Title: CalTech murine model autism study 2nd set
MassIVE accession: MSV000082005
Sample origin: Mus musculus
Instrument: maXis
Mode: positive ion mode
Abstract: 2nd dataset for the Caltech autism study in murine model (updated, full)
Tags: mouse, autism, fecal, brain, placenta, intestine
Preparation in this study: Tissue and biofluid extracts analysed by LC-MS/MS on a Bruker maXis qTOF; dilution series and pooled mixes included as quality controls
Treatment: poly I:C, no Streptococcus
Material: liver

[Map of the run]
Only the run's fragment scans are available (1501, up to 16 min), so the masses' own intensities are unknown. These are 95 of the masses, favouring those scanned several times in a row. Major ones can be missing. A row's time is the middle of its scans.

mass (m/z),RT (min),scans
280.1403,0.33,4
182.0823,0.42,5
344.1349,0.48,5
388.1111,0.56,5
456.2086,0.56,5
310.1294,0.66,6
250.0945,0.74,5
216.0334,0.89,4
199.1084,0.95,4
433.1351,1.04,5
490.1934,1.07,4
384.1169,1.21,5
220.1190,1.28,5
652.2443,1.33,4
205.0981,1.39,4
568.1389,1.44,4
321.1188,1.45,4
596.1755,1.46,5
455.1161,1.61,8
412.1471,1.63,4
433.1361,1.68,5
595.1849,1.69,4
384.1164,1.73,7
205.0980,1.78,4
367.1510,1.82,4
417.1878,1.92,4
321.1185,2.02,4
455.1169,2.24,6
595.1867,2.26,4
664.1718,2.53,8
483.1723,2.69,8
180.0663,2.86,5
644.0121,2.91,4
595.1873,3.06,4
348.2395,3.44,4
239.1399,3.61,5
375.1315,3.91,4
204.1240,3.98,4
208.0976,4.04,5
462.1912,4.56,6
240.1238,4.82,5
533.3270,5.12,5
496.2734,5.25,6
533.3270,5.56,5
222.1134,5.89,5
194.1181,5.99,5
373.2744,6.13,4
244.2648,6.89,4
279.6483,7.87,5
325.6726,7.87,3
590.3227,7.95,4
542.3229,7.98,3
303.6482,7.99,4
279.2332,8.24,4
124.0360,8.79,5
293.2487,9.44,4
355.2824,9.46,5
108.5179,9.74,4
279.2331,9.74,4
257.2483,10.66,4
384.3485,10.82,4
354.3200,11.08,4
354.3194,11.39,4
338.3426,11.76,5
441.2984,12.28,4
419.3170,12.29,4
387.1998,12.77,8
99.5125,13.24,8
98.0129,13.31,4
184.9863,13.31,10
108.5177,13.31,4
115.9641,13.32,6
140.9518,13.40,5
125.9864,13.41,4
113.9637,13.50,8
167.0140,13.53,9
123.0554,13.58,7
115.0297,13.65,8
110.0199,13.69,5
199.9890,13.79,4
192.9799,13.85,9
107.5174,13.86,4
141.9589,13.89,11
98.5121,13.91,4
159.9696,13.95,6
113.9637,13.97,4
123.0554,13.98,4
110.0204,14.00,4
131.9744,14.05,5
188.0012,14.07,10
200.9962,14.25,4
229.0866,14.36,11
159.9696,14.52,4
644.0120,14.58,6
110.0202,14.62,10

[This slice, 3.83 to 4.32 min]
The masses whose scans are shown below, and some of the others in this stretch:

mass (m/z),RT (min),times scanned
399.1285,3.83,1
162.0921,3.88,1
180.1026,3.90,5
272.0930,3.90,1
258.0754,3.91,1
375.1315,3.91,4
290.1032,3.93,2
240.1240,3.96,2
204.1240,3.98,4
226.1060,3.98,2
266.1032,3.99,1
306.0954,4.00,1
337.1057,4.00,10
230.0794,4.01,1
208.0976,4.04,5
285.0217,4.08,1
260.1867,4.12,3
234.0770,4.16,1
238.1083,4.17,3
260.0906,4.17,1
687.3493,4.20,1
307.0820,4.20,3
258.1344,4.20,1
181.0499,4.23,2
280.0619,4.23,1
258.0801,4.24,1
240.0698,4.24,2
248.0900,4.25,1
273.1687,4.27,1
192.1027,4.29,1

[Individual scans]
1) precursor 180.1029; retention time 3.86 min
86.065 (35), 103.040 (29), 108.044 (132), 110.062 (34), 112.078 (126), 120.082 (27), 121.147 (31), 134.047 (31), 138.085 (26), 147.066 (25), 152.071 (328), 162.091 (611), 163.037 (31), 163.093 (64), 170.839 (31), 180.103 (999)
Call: Likely formula C10H13NO2 ([M+H]+, ion C10H14NO2+).
Peak formulas, by exact mass: 108.044: C6H6NO+ (C4H8O lost) | 120.082: C8H10N+ (C2H4O2 lost) | 152.071: C8H10NO2+ (C2H4 lost) | 162.091: C10H12NO+ (H2O lost) | 180.103: C10H14NO2+ (precursor)

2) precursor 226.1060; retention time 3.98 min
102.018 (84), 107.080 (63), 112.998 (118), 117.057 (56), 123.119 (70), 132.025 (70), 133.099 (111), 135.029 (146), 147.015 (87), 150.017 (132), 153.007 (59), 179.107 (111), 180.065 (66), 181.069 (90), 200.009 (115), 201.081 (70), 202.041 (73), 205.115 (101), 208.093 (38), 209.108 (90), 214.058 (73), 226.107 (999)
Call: Tentative composition C11H16NO4+. A better scan would help confirm this.

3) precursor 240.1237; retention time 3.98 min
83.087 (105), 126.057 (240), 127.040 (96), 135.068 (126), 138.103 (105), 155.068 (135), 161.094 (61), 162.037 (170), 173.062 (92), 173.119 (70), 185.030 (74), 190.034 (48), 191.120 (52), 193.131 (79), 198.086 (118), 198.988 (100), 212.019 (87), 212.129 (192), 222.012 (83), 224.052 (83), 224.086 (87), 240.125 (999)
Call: Tentative composition C12H18NO4+. A better scan would help confirm this.

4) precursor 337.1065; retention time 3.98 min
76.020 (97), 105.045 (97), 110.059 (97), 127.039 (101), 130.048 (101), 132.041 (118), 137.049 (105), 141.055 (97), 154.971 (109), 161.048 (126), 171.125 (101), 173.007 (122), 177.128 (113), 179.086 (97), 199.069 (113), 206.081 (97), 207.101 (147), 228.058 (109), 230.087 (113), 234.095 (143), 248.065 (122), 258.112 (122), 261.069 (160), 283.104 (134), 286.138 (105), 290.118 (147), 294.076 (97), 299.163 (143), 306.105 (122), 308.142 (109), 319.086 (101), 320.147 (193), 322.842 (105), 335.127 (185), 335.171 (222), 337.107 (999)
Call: Tentative composition C20H17O5+. A better scan would help confirm this. Much of the strong signal is not assigned to this ion.

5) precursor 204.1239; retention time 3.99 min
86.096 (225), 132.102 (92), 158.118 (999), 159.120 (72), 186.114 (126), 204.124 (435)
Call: Ion formula C9H18NO4+; adduct and structure open. Likely class: Carboxylic acids and derivatives.
Peak formulas, by exact mass: 86.096: C5H12N+ | 132.102: C6H14NO2+ (C3H4O2 lost) | 158.118: C8H16NO2+ (CH2O2 lost) | 186.114: C9H16NO3+ (H2O lost) | 204.124: C9H18NO4+ (precursor)

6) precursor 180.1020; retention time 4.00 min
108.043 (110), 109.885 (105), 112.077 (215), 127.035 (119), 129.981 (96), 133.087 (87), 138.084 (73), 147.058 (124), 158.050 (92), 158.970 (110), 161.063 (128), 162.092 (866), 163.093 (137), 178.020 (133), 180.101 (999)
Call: Likely formula C10H13NO2 ([M+H]+, ion C10H14NO2+).
Peak formulas, by exact mass: 108.043: C6H6NO+ (C4H8O lost) | 112.077: C6H10NO+ (C4H4O lost) | 162.092: C10H12NO+ (H2O lost) | 180.101: C10H14NO2+ (precursor)

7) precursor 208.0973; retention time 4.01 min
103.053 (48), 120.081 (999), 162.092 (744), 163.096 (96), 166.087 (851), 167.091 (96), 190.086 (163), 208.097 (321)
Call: Level 2: N-acetylphenylalanine | C11H13NO3 | [M+H]+ | CC(=O)NC(Cc1ccccc1)C(=O)O. Belongs to Organic acids and derivatives / Carboxylic acids and derivatives.
Peak formulas, by exact mass: 120.081: C8H10N+ phenylalanine immonium | 162.092: C10H12NO+ (CH2O2 lost) | 166.087: C9H12NO2+ (C2H2O lost) | 190.086: C11H12NO2+ (H2O lost) | 208.097: C11H14NO3+ (precursor)

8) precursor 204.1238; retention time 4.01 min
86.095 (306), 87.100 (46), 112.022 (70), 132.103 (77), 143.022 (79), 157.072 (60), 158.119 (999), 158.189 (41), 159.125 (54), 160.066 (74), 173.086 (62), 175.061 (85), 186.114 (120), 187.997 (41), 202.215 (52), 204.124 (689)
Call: Ion formula C9H18NO4+; adduct and structure open. A better scan would help confirm this.

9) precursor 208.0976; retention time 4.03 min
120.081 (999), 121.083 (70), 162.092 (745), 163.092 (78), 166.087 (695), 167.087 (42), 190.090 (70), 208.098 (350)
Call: [M+H]+, C11H13NO3, CC(=O)NC(Cc1ccccc1)C(=O)O, N-acetylphenylalanine [level 2]. Belongs to Carboxylic acids and derivatives.
Peak formulas, by exact mass: 120.081: C8H10N+ phenylalanine immonium | 162.092: C10H12NO+ (CH2O2 lost) | 166.087: C9H12NO2+ (C2H2O lost) | 208.098: C11H14NO3+ (precursor)

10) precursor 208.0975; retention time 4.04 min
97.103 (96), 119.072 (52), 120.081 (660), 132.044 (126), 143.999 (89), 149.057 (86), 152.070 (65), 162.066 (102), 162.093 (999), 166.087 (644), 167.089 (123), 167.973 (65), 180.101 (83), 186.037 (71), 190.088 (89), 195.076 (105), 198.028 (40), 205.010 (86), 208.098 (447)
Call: Ion formula C11H14NO3+; adduct and structure open. Likely class: Carboxylic acids and derivatives.
Peak formulas, by exact mass: 119.072: C5H11O3+ (C6H3N lost) | 120.081: C8H10N+ (C3H4O3 lost) | 132.044: C8H6NO+ (C3H8O2 lost) | 152.070: C8H10NO2+ (C3H4O lost) | 166.087: C9H12NO2+ (C2H2O lost) | 208.098: C11H14NO3+ (precursor)

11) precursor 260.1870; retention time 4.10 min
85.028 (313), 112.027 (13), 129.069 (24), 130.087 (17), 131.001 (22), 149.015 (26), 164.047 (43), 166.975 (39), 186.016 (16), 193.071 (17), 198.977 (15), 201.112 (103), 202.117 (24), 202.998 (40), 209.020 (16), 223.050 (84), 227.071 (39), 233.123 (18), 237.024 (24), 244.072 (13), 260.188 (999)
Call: Tentative composition C13H26NO4+. Likely class: Fatty Acyls.
Peak formulas, by exact mass: 85.028: C4H5O2+ | 130.087: C6H12NO2+ | 201.112: C10H17O4+ (C3H9N lost) | 260.188: C13H26NO4+ (precursor)

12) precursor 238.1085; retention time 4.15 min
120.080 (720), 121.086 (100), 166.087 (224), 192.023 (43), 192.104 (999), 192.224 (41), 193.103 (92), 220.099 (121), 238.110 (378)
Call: Ion formula C12H16NO4+; adduct and structure open. A better scan would help confirm this.

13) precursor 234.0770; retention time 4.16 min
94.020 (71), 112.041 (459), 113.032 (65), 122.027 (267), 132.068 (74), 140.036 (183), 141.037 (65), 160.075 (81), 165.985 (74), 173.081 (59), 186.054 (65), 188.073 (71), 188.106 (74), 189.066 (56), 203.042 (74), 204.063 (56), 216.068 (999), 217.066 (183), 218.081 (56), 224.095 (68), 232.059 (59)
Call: Tentative composition C12H12NO4+. A better scan would help confirm this.

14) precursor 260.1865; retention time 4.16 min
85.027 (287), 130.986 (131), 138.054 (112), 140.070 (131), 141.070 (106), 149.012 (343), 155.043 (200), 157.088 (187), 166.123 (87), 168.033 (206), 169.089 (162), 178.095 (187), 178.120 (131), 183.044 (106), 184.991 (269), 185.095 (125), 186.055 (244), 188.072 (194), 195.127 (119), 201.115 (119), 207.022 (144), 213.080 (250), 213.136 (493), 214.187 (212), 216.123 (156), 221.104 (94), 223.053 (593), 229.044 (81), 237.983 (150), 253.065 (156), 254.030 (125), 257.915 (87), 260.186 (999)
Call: Tentative composition C13H26NO4+. A better scan would help confirm this.

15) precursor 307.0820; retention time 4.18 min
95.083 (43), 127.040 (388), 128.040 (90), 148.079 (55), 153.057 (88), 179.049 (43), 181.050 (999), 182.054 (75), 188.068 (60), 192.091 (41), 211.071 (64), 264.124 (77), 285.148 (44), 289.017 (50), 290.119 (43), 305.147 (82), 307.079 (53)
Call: Likely formula C15H14O7 ([M+H]+, ion C15H15O7+).
Peak formulas, by exact mass: 127.040: C6H7O3+ | 179.049: C13H7O+ | 181.050: C9H9O4+ | 307.079: C15H15O7+ (precursor)

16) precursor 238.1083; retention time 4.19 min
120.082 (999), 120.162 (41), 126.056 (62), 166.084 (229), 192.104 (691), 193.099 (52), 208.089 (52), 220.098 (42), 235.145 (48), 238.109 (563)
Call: Tentatively N-lactoyl-phenylalanine, CC(O)C(=O)NC(Cc1ccccc1)C(=O)O (C12H15NO4, [M+H]+). Likely class: Carboxylic acids and derivatives. A better scan would help confirm this.
Ranked candidates for C12H15NO4 [M+H]+: 0.57 N-lactoyl-phenylalanine, CC(O)C(=O)NC(Cc1ccccc1)C(=O)O | 0.06 3-hydroxypropionyl phenylalanine, O=C(CCO)NC(Cc1ccccc1)C(=O)O | 0.37 other
Peak formulas, by exact mass: 120.082: C8H10N+ | 126.056: C6H8NO2+ | 220.098: C12H14NO3+ (H2O lost) | 238.109: C12H16NO4+ (precursor)

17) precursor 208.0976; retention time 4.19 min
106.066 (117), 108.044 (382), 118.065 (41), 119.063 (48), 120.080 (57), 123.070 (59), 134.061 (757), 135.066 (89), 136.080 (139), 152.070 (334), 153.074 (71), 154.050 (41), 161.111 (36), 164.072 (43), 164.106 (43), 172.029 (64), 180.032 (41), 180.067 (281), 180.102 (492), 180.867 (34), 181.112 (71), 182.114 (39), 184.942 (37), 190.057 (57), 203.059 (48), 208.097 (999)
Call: Ion formula C11H14NO3+; adduct and structure open.
Peak formulas, by exact mass: 106.066: C7H8N+ | 108.044: C6H6NO+ | 118.065: C8H8N+ (C3H6O3 lost) | 120.080: C8H10N+ (C3H4O3 lost) | 134.061: C8H8NO+ (C3H6O2 lost) | 152.070: C8H10NO2+ (C3H4O lost) | 154.050: C7H8NO3+ (C4H6 lost) | 164.106: C10H14NO+ (CO2 lost) | 180.067: C9H10NO3+ (C2H4 lost) | 180.102: C10H14NO2+ (CO lost) | 208.097: C11H14NO3+ (precursor)

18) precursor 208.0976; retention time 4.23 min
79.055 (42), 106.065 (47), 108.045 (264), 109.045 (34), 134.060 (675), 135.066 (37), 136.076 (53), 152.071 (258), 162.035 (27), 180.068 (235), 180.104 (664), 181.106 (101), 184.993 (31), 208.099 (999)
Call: Ion formula C11H14NO3+; adduct and structure open.
Peak formulas, by exact mass: 79.055: C6H7+ | 106.065: C7H8N+ | 108.045: C6H6NO+ | 134.060: C8H8NO+ (C3H6O2 lost) | 136.076: C8H10NO+ (C3H4O2 lost) | 152.071: C8H10NO2+ (C3H4O lost) | 180.104: C10H14NO2+ (CO lost) | 208.099: C11H14NO3+ (precursor)

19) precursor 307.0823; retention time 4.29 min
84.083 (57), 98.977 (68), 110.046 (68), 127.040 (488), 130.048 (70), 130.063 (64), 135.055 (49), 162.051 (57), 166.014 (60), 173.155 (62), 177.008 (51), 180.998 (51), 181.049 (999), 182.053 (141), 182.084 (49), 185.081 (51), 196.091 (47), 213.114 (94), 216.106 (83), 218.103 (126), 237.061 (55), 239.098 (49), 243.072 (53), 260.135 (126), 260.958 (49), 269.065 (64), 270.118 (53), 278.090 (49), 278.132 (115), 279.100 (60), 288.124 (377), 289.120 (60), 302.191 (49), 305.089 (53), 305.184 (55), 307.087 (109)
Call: Tentative composition C15H15O7+.
Peak formulas, by exact mass: 127.040: C6H7O3+ | 181.049: C9H9O4+ | 269.065: C12H13O7+ (C3H2 lost)

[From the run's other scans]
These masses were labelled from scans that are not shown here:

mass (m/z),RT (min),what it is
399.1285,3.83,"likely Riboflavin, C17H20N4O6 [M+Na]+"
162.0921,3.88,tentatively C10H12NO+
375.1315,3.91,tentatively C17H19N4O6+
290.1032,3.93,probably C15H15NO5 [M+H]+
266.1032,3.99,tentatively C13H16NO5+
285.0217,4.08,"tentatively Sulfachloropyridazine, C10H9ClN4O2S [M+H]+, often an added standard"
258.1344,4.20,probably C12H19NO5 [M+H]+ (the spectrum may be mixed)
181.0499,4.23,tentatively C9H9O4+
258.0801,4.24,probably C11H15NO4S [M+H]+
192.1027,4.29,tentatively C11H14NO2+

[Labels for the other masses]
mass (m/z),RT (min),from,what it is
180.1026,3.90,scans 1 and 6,probably C10H13NO2 [M+H]+
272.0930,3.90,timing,probably [M+H-H2O]+ of the molecule that gives 290.1032 (C15H15NO5)
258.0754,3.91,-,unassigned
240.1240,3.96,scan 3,tentatively C12H18NO4+
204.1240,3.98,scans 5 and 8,C9H18NO4+
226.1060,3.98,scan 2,tentatively C11H16NO4+
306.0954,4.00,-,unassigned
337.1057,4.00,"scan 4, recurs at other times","tentatively C20H17O5+ (the spectrum may be mixed) (perhaps background, or a peak's tail)"
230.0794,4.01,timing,probably [M+Na]+ of the molecule that gives 208.0976 (putatively N-acetylphenylalanine)
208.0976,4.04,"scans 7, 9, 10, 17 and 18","putatively N-acetylphenylalanine, C11H13NO3 [M+H]+"
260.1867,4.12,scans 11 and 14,tentatively C13H26NO4+
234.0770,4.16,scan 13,tentatively C12H12NO4+
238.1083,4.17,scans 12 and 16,"tentatively N-lactoyl-phenylalanine, C12H15NO4 [M+H]+"
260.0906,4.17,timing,probably [M+Na]+ of the molecule that gives 238.1083 (tentatively N-lactoyl-phenylalanine)
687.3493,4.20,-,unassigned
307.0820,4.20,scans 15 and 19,probably C15H14O7 [M+H]+
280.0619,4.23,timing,probably [M+Na]+ of the molecule that gives 258.0801 (C11H15NO4S)
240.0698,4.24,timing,probably [M+H-H2O]+ of the molecule that gives 258.0801 (C11H15NO4S)
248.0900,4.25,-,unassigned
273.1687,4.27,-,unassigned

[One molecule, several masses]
- At 3.93 min, 2 masses probably come from one molecule, C15H15NO5: 290.1032 [M+H]+ and 272.0930 [M+H-H2O]+.
- At 4.04 min, 2 masses probably come from one molecule, putatively N-acetylphenylalanine (C11H13NO3): 208.0976 [M+H]+ and 230.0794 [M+Na]+.
- At 4.17 min, 2 masses probably come from one molecule, tentatively N-lactoyl-phenylalanine (C12H15NO4): 238.1083 [M+H]+ and 260.0906 [M+Na]+.
- At 4.24 min, 3 masses probably come from one molecule, C11H15NO4S: 258.0801 [M+H]+, 280.0619 [M+Na]+ and 240.0698 [M+H-H2O]+.